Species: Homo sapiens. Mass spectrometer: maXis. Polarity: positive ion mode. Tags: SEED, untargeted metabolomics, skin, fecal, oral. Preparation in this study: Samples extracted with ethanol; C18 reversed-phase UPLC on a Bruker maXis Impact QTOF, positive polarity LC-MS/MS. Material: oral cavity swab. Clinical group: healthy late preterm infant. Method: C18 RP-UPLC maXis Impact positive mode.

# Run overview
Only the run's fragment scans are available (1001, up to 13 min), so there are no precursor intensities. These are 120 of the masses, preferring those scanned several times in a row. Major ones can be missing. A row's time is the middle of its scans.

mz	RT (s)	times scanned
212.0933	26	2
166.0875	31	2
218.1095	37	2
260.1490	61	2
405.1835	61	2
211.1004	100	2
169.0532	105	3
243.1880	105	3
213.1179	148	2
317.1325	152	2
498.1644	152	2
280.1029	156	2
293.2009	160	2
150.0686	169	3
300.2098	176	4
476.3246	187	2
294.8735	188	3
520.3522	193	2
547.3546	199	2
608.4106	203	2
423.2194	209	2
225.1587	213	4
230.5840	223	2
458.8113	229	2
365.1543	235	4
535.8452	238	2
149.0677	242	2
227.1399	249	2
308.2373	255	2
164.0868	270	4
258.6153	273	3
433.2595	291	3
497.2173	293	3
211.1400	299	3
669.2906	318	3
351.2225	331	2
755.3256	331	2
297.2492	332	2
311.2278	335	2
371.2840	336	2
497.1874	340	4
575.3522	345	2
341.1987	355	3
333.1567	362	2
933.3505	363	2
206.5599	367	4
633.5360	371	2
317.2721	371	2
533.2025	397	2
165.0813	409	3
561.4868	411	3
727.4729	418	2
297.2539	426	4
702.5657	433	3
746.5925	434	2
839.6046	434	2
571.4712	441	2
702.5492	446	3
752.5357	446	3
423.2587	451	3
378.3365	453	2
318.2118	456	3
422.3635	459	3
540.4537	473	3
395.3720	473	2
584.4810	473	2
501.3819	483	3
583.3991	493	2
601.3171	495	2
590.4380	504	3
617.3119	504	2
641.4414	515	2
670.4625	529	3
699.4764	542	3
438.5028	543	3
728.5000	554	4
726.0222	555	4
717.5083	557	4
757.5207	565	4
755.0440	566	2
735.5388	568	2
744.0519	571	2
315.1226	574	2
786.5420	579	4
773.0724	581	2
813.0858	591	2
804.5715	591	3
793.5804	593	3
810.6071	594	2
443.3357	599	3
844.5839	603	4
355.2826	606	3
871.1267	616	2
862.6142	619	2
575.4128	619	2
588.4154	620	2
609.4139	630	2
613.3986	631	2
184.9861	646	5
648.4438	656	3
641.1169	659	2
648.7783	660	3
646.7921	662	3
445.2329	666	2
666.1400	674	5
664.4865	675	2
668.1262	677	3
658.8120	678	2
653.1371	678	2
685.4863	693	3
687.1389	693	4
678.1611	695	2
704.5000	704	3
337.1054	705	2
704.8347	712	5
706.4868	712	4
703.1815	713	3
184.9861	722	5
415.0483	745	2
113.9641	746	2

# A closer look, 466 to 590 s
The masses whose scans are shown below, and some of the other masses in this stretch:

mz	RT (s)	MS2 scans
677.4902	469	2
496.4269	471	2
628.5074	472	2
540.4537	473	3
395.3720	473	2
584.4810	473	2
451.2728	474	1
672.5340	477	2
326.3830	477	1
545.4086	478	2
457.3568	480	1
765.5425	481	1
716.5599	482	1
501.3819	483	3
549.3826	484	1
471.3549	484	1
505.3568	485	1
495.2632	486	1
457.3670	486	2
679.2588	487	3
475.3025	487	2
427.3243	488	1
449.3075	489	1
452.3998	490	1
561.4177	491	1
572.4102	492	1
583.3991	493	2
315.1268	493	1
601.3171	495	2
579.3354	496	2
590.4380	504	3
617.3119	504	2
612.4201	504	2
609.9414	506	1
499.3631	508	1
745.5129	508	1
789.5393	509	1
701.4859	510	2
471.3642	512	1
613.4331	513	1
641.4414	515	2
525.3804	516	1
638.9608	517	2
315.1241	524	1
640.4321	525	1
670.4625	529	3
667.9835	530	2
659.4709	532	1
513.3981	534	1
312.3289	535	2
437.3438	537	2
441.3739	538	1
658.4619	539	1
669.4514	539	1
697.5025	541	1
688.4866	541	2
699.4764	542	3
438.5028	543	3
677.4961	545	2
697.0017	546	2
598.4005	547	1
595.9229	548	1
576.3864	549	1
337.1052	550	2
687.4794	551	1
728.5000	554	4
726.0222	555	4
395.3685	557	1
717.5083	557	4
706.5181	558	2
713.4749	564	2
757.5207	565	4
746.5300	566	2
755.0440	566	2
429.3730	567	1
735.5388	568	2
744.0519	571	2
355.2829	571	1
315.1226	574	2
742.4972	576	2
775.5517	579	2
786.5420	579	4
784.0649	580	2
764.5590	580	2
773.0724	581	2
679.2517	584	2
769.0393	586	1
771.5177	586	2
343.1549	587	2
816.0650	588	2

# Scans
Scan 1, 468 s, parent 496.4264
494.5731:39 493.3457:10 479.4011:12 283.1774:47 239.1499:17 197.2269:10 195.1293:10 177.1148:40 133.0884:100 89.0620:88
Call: Ion formula probably C26H58NO7+. This scan alone may not settle the call. (p = 0.88).
Peak formulas, by exact mass: 197.2269: C14H29+ | 239.1499: C10H23O6+ | 283.1774: C12H27O7+

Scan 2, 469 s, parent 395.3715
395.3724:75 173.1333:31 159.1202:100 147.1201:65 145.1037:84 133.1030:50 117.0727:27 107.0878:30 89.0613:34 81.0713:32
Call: Ion formula probably C29H47+. This scan alone may not settle the call. Much of the strong signal is not assigned to this ion.

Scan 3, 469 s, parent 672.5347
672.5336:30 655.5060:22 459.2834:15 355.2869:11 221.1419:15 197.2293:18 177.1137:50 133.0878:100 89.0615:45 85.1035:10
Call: Ion formula probably C34H74NO11+. This scan alone may not settle the call. (p = 0.71).
Peak formulas, by exact mass: 89.0615: C4H9O2+ | 133.0878: C6H13O3+ | 177.1137: C8H17O4+ | 355.2869: C21H39O4+ | 459.2834: C20H43O11+ | 655.5060: C34H71O11+ | 672.5336: precursor
Possible structures for C34H70O11 [M+NH4]+ (probability): 25% CCCCCCCCCCCCCCOCCOCCOCCOCCOCCOCCOCCOCCOCCOCCO | 10% CCCCCCCCOCCOCCOCCOCCOCCOCCOCCOCCOCCOCCOCCCCCC | 3% CCCCCCCOCCOCCOCCOCCOCCOCCOCCOCCOCCOCCOCCCCCCC | 62% something else

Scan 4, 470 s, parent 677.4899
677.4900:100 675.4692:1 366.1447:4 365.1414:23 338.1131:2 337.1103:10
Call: Ion formula probably C34H70NaO11+. This ion alone may not settle the call. (p = 0.70)

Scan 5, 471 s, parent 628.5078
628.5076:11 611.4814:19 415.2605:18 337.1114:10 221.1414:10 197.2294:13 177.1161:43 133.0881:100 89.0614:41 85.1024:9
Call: Mass differences fit NH3 to 611.4814. By mass alone: 89.0614 C4H9O2+, 85.1024 C6H13+. Commonly read as 89.0614 (polyethylene glycol unit), though other structures fit.

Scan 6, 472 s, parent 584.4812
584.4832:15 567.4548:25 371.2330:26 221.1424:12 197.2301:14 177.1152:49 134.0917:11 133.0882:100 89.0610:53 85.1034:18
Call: Ion formula probably C30H66NO9+. This scan alone may not settle the call. (p = 0.56).
Peak formulas, by exact mass: 89.0610: C4H9O2+

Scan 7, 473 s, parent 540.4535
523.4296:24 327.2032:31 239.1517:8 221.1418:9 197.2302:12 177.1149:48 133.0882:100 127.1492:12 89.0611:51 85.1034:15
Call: Ion formula probably C28H62NO8+. This scan alone may not settle the call. (p = 0.74).
Peak formulas, by exact mass: 127.1492: C9H19+ | 327.2032: C14H31O8+

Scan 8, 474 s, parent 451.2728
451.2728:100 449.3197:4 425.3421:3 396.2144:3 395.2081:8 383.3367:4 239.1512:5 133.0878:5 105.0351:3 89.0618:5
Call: Ion formula probably C23H40NaO7+. This ion alone may not settle the call. (p = 0.74).
Peak formulas, by exact mass: 89.0618: C4H9O2+ | 105.0351: C7H5O+ | 133.0878: C6H13O3+ | 239.1512: C10H23O6+ | 395.2081: C19H32NaO7+ | 451.2728: precursor

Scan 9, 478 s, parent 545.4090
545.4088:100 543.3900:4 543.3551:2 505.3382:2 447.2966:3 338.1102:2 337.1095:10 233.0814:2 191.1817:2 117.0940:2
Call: Ion formula probably C28H58NaO8+. This ion alone may not settle the call.

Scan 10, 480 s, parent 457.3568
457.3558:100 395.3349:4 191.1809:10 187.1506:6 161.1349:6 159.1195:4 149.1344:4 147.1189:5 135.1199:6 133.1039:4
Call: Ion formula probably C30H47O3+. The selected precursor is its M+2 isotope peak. (p = 0.62)

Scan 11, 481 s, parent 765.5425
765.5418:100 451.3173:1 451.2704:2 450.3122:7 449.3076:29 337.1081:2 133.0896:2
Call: Ion formula probably C42H79NaO8P+. This ion alone may not settle the call.

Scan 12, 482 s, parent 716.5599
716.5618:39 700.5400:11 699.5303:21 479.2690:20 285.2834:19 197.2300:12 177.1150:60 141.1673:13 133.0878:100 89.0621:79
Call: Ion formula probably C36H78NO12+. This scan alone may not settle the call. (p = 0.67).
Peak formulas, by exact mass: 133.0878: C6H13O3+ | 699.5303: C36H75O12+

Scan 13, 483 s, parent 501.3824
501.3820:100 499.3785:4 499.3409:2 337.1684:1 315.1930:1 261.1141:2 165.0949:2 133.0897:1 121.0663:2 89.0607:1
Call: Ion formula probably C26H54NaO7+. This ion alone may not settle the call.

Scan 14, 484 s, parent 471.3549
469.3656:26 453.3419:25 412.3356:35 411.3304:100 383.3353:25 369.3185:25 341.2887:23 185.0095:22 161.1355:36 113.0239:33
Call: Ion formula probably C29H47N2O3+. This scan alone may not settle the call. (p = 0.78).
Peak formulas, by exact mass: 113.0239: C5H5O3+ | 369.3185: C26H41O+ | 383.3353: C27H43O+ | 411.3304: C28H43O2+

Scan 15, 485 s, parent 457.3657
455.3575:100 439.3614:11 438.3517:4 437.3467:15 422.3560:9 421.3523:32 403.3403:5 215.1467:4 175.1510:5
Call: Formula candidates: C30H49O3+, score 0.33.

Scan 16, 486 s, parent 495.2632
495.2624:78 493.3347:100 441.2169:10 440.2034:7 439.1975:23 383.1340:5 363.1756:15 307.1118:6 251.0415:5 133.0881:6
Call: Ion formula probably C30H40O4P+. This scan alone may not settle the call.

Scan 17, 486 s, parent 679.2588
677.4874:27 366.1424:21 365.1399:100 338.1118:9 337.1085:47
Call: Formula candidates: C33H43O15+, score 0.33; C31H44NaO15+, score 0.09.

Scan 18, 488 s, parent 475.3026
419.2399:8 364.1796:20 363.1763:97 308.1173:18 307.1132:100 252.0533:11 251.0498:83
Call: C28H44O4P+; most likely C28H43O4P as [M+H]+. No structure assigned. (p = 0.90). Likely class: Organic phosphoric acids and derivatives.
Peak formulas, by exact mass: 307.1132: C16H20O4P+ | 363.1763: C20H28O4P+ | 419.2399: C24H36O4P+

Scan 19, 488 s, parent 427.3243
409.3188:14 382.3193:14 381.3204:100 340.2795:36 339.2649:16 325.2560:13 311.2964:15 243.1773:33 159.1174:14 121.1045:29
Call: Ion formula probably C28H43O3+. This scan alone may not settle the call. (p = 0.79).
Peak formulas, by exact mass: 159.1174: C12H15+ | 243.1773: C17H23O+ | 311.2964: C20H39O2+ | 325.2560: C23H33O+ | 339.2649: C24H35O+ | 381.3204: C27H41O+

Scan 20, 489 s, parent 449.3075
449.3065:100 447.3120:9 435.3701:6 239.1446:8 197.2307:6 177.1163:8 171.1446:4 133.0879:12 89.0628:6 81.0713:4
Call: Ion formula probably C28H42NaO3+. This ion alone may not settle the call.

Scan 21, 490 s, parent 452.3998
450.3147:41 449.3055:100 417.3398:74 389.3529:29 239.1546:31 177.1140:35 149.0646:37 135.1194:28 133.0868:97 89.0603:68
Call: Ion formula probably C24H54NO6+. This scan alone may not settle the call.

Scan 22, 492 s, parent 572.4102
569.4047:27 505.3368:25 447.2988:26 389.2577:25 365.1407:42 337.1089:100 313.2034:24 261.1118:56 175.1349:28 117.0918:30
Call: Ion formula probably C31H58NO8+. The call may need more than this one scan.

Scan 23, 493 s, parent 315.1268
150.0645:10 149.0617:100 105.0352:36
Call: Likely Diethylene glycol dibenzoate, O=C(OCCOCCOC(=O)c1ccccc1)c1ccccc1 or a close isomer (C18H18O5, [M+H]+). (p = 0.89).
Peak formulas, by exact mass: 105.0352: C7H5O+ | 149.0617: C9H9O2+
Possible structures for C18H18O5 [M+H]+ (probability): 45% Diethylene glycol dibenzoate, O=C(OCCOCCOC(=O)c1ccccc1)c1ccccc1 | 55% something else

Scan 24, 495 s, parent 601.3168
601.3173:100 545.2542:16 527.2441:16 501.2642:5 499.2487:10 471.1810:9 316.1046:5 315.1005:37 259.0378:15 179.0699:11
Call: C28H51NaO10P+; most likely C28H51O10P as [M+Na]+. No structure assigned. This scan alone may not settle the call. (p = 0.77).
Peak formulas, by exact mass: 471.1810: C20H33NaO9P+ | 527.2441: C24H41NaO9P+ | 545.2542: C24H43NaO10P+ | 601.3173: precursor

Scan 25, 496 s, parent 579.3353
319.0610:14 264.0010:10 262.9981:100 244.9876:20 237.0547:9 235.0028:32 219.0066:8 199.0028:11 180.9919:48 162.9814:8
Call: Elutes with scan 24, and the two masses fit one molecule, C28H51O10P, as [M+Na]+ there and [M+H]+ here. That would make the ion C28H52O10P+.

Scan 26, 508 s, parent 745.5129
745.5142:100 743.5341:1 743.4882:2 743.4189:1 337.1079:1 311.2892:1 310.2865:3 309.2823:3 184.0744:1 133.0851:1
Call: Ion formula probably C38H74NaO12+. This ion alone may not settle the call.

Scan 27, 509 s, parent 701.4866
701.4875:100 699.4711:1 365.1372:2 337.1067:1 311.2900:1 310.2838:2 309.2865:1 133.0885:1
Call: Ion formula probably C36H70NaO11+. This scan alone may not settle the call.

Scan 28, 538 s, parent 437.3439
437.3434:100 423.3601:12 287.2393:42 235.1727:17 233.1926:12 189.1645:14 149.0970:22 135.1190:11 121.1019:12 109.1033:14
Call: Ion formula C30H45O2+; adduct and structure open. (p = 1.00). Likely class: Prenol lipids.
Peak formulas, by exact mass: 121.1019: C9H13+ | 149.0970: C10H13O+ | 189.1645: C14H21+ | 233.1926: C16H25O+ | 287.2393: C20H31O+ | 437.3434: precursor
Possible structures for C30H44O2 [M+H]+ (probability): 8% CC1CCC2(C)CCC3(C)C(=CC(=O)C4C5(C)C=CC(=O)C(C)(C)C5CCC43C)C2C1C (in silico) | 5% CC1(C)CCC2(C)CCC3(C)C(=CC(=O)C4C5(C)C=CC(=O)C(C)(C)C5CCC43C)C2C1 (in silico) | 87% something else

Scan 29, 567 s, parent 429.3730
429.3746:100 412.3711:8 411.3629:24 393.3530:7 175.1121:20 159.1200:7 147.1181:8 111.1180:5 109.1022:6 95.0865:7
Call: C29H49O2+; most likely C29H48O2 as [M+H]+. No structure assigned. (p = 0.85). Likely class: Steroids and steroid derivatives.
Peak formulas, by exact mass: 95.0865: C7H11+ | 109.1022: C8H13+ | 111.1180: C8H15+ | 147.1181: C11H15+ | 175.1121: C12H15O+ | 393.3530: C29H45+ | 411.3629: C29H47O+ | 429.3746: precursor
Possible structures for C29H48O2 [M+H]+ (probability): 16% Stigmastane-3,6-dione, CCC(CCC(C)C1CCC2C3CC(=O)C4CC(=O)CCC4(C)C3CCC12C)C(C)C | 15% CCC(CCC(C)C1CCC2C3C(=O)C=C4CC(O)CCC4(C)C3CCC12C)C(C)C | 69% something else

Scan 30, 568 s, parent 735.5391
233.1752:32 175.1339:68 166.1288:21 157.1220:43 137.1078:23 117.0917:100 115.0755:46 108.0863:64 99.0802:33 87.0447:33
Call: Ion formula probably C42H76N2O6P+. This scan alone may not settle the call. (p = 0.83).
Peak formulas, by exact mass: 87.0447: C4H7O2+ | 99.0802: C6H11O+ | 115.0755: C6H11O2+ | 117.0917: C6H13O2+ | 157.1220: C9H17O2+ | 175.1339: C9H19O3+

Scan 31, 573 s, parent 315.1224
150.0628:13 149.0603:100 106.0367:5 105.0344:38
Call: Likely Diethylene glycol dibenzoate, O=C(OCCOCCOC(=O)c1ccccc1)c1ccccc1 or a close isomer (C18H18O5, [M+H]+). (p = 0.89).
Peak formulas, by exact mass: 105.0344: C7H5O+ | 149.0603: C9H9O2+
Possible structures for C18H18O5 [M+H]+ (probability): 42% Diethylene glycol dibenzoate, O=C(OCCOCCOC(=O)c1ccccc1)c1ccccc1 | 58% something else

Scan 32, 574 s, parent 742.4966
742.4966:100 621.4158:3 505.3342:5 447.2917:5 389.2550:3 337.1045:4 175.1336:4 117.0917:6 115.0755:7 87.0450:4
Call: By mass alone: 87.0450 C4H7O2+. Formula candidates: C40H73NO9P+, score 0.10.

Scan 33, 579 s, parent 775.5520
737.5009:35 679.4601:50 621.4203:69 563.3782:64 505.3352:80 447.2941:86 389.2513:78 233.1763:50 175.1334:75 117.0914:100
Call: Unknown.

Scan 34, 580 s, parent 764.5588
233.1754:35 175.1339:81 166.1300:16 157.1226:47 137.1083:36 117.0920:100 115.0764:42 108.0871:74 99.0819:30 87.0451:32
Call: A weak lead: PC O-36:6, C44H78NO7P, [M+H]+. This scan alone may not settle the call. (p = 0.70).
Peak formulas, by exact mass: 87.0451: C4H7O2+ | 99.0819: C6H11O+ | 115.0764: C6H11O2+ | 117.0920: C6H13O2+ | 157.1226: C9H17O2+ | 175.1339: C9H19O3+ | 233.1754: C12H25O4+

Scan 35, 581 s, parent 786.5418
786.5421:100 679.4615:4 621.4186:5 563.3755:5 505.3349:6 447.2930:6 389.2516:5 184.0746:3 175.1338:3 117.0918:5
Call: Elutes with scan 34, and together they fit one molecule, C44H78NO7P, as [M+H]+ there and [M+Na]+ here. Probably PC O-36:6, C44H78NO7P, as [M+Na]+. This ion alone may not settle the call. (p = 0.71).
Peak formulas, by exact mass: 117.0918: C6H13O2+ | 175.1338: C9H19O3+ | 786.5421: precursor

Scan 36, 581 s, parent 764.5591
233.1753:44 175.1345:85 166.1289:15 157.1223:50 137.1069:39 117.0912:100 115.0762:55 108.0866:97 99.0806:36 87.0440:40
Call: Appears at about the same time as scan 35, and together they fit one molecule, C44H78NO7P, as [M+Na]+ there and [M+H]+ here. Probably PC O-36:6, C44H78NO7P, as [M+H]+. This scan alone may not settle the call. (p = 0.73).
Peak formulas, by exact mass: 87.0440: C4H7O2+ | 99.0806: C6H11O+ | 115.0762: C6H11O2+ | 117.0912: C6H13O2+ | 157.1223: C9H17O2+ | 175.1345: C9H19O3+ | 233.1753: C12H25O4+

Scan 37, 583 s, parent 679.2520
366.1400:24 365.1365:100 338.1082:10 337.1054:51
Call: Formula candidates: C40H39O10+, score 0.15.

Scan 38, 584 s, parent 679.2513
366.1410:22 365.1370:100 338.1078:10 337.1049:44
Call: Formula candidates: C40H39O10+, score 0.13.

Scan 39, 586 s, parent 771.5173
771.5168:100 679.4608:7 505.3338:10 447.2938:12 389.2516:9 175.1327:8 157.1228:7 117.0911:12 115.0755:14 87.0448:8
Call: Ion formula probably C42H76O10P+.
Peak formulas, by exact mass: 87.0448: C4H7O2+ | 115.0755: C6H11O2+ | 117.0911: C6H13O2+ | 157.1228: C9H17O2+ | 175.1327: C9H19O3+ | 679.4608: C35H68O10P+ | 771.5168: precursor

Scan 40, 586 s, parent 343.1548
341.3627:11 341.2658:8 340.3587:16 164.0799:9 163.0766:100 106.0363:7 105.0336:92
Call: Tentatively Di(propylene glycol) dibenzoate, CC(COCC(C)OC(=O)c1ccccc1)OC(=O)c1ccccc1 (C20H22O5, [M+H]+). (p = 0.60). Likely class: Benzene and substituted derivatives.
Peak formulas, by exact mass: 105.0336: C7H5O+ | 163.0766: C10H11O2+
Possible structures for C20H22O5 [M+H]+ (probability): 60% Di(propylene glycol) dibenzoate, CC(COCC(C)OC(=O)c1ccccc1)OC(=O)c1ccccc1 | 11% 2-(2-benzoyloxypropoxy)propyl benzoate, CC(COC(=O)c1ccccc1)OCC(C)OC(=O)c1ccccc1 | 10% 3-(3-benzoyloxypropoxy)propyl benzoate, O=C(OCCCOCCCOC(=O)c1ccccc1)c1ccccc1 | 9% 2-(1-benzoyloxypropan-2-yloxy)propyl benzoate, CC(COC(=O)c1ccccc1)OC(C)COC(=O)c1ccccc1 | 10% something else

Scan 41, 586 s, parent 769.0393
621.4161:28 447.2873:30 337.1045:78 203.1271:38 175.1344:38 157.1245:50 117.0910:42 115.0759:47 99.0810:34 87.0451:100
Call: By mass alone: 157.1245 C9H17O2+, 87.0451 C4H7O2+.

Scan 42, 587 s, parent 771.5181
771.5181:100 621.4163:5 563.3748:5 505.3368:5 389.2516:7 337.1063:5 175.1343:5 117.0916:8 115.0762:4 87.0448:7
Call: Ion formula probably C42H76O10P+.
Peak formulas, by exact mass: 87.0448: C4H7O2+ | 115.0762: C6H11O2+ | 117.0916: C6H13O2+ | 175.1343: C9H19O3+ | 771.5181: precursor

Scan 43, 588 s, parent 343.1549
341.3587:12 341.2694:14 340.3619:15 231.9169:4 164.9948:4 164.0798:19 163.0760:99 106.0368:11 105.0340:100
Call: Tentatively Di(propylene glycol) dibenzoate, CC(COCC(C)OC(=O)c1ccccc1)OC(=O)c1ccccc1 or a related isomer (C20H22O5, [M+H]+). This scan alone may not settle the call. (p = 0.65).
Peak formulas, by exact mass: 105.0340: C7H5O+ | 163.0760: C10H11O2+
Possible structures for C20H22O5 [M+H]+ (probability): 33% Di(propylene glycol) dibenzoate, CC(COCC(C)OC(=O)c1ccccc1)OC(=O)c1ccccc1 | 15% 3-(3-benzoyloxypropoxy)propyl benzoate, O=C(OCCCOCCCOC(=O)c1ccccc1)c1ccccc1 | 9% 2-(2-benzoyloxypropoxy)propyl benzoate, CC(COC(=O)c1ccccc1)OCC(C)OC(=O)c1ccccc1 | 4% 3-(2-benzoyloxypropoxy)propyl benzoate, CC(COCCCOC(=O)c1ccccc1)OC(=O)c1ccccc1 | 39% something else

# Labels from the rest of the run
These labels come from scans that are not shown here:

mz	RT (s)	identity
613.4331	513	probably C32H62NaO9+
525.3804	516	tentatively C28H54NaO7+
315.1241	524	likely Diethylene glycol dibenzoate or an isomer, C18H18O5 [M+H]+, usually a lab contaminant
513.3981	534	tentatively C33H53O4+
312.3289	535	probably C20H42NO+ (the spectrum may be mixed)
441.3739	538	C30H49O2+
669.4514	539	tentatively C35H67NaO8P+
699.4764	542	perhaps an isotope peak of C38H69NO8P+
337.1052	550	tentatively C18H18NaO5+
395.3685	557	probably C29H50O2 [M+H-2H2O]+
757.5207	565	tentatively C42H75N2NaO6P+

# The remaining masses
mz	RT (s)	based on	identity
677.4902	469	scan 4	tentatively C34H70NaO11+
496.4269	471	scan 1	tentatively C26H58NO7+, in a PEG-type series, so probably a contaminant
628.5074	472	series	probably a PEG-type polymer or detergent, one of a series with steps of C2H4O
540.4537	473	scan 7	tentatively C28H62NO8+, in a PEG-type series, so probably a contaminant
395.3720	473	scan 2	tentatively C29H47+ (the spectrum may be mixed)
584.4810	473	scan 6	tentatively C30H66NO9+, in a PEG-type series, so probably a contaminant
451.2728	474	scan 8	tentatively C23H40NaO7+
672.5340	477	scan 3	tentatively C34H74NO11+, in a PEG-type series, so probably a contaminant
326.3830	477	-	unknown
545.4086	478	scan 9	tentatively C28H58NaO8+
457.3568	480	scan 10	perhaps an isotope peak of C30H47O3+
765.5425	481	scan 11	tentatively C42H79NaO8P+
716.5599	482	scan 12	tentatively C36H78NO12+, in a PEG-type series, so probably a contaminant
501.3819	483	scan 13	tentatively C26H54NaO7+
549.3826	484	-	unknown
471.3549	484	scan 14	tentatively C29H47N2O3+
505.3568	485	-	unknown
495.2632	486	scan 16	tentatively C30H40O4P+
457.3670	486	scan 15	unknown
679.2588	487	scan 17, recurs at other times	unknown (perhaps background, or a peak's tail)
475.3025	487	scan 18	probably C28H43O4P [M+H]+
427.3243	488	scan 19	tentatively C28H43O3+
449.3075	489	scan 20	tentatively C28H42NaO3+
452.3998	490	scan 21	tentatively C24H54NO6+, in a PEG-type series, so probably a contaminant
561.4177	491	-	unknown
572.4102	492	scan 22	tentatively C31H58NO8+
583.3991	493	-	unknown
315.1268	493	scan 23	likely Diethylene glycol dibenzoate or an isomer, C18H18O5 [M+H]+, usually a lab contaminant
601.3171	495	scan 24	probably C28H51O10P [M+Na]+
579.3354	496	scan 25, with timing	probably [M+H]+ of the molecule that gives 601.3171 (C28H51O10P)
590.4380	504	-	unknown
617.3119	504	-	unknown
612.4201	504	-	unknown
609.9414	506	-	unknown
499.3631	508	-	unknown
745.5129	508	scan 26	tentatively C38H74NaO12+
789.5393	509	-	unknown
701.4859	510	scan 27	tentatively C36H70NaO11+
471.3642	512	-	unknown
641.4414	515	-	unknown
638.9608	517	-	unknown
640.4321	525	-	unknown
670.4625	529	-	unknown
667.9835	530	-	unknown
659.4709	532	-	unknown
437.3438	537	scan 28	C30H45O2+
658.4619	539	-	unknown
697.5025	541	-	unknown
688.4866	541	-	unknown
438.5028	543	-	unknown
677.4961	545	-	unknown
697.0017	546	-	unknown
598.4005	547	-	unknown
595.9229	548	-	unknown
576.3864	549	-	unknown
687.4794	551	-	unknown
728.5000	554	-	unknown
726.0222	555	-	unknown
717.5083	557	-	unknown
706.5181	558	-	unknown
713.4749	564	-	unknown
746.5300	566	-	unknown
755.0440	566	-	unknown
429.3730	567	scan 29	probably C29H48O2 [M+H]+
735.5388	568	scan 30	tentatively C42H76N2O6P+
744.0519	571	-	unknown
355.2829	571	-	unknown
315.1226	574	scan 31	likely Diethylene glycol dibenzoate or an isomer, C18H18O5 [M+H]+, usually a lab contaminant
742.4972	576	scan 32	unknown
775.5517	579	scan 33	unknown
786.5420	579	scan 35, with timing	probably [M+Na]+ of the molecule that gives 764.5590 (likely PC O-36:6)
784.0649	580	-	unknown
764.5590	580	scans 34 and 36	likely PC O-36:6, C44H78NO7P [M+H]+
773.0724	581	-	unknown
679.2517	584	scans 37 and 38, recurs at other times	unknown (perhaps background, or a peak's tail)
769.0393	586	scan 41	unknown
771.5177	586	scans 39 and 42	tentatively C42H76O10P+
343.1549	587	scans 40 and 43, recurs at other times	tentatively Di(propylene glycol) dibenzoate, C20H22O5 [M+H]+, usually a lab contaminant (perhaps background, or a peak's tail)
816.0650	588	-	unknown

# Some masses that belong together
- At 495 s, 2 masses probably come from one molecule, C28H51O10P: 601.3171 [M+Na]+ and 579.3354 [M+H]+.
- At 580 s, 2 masses probably come from one molecule, likely PC O-36:6 (C44H78NO7P): 764.5590 [M+H]+ and 786.5420 [M+Na]+.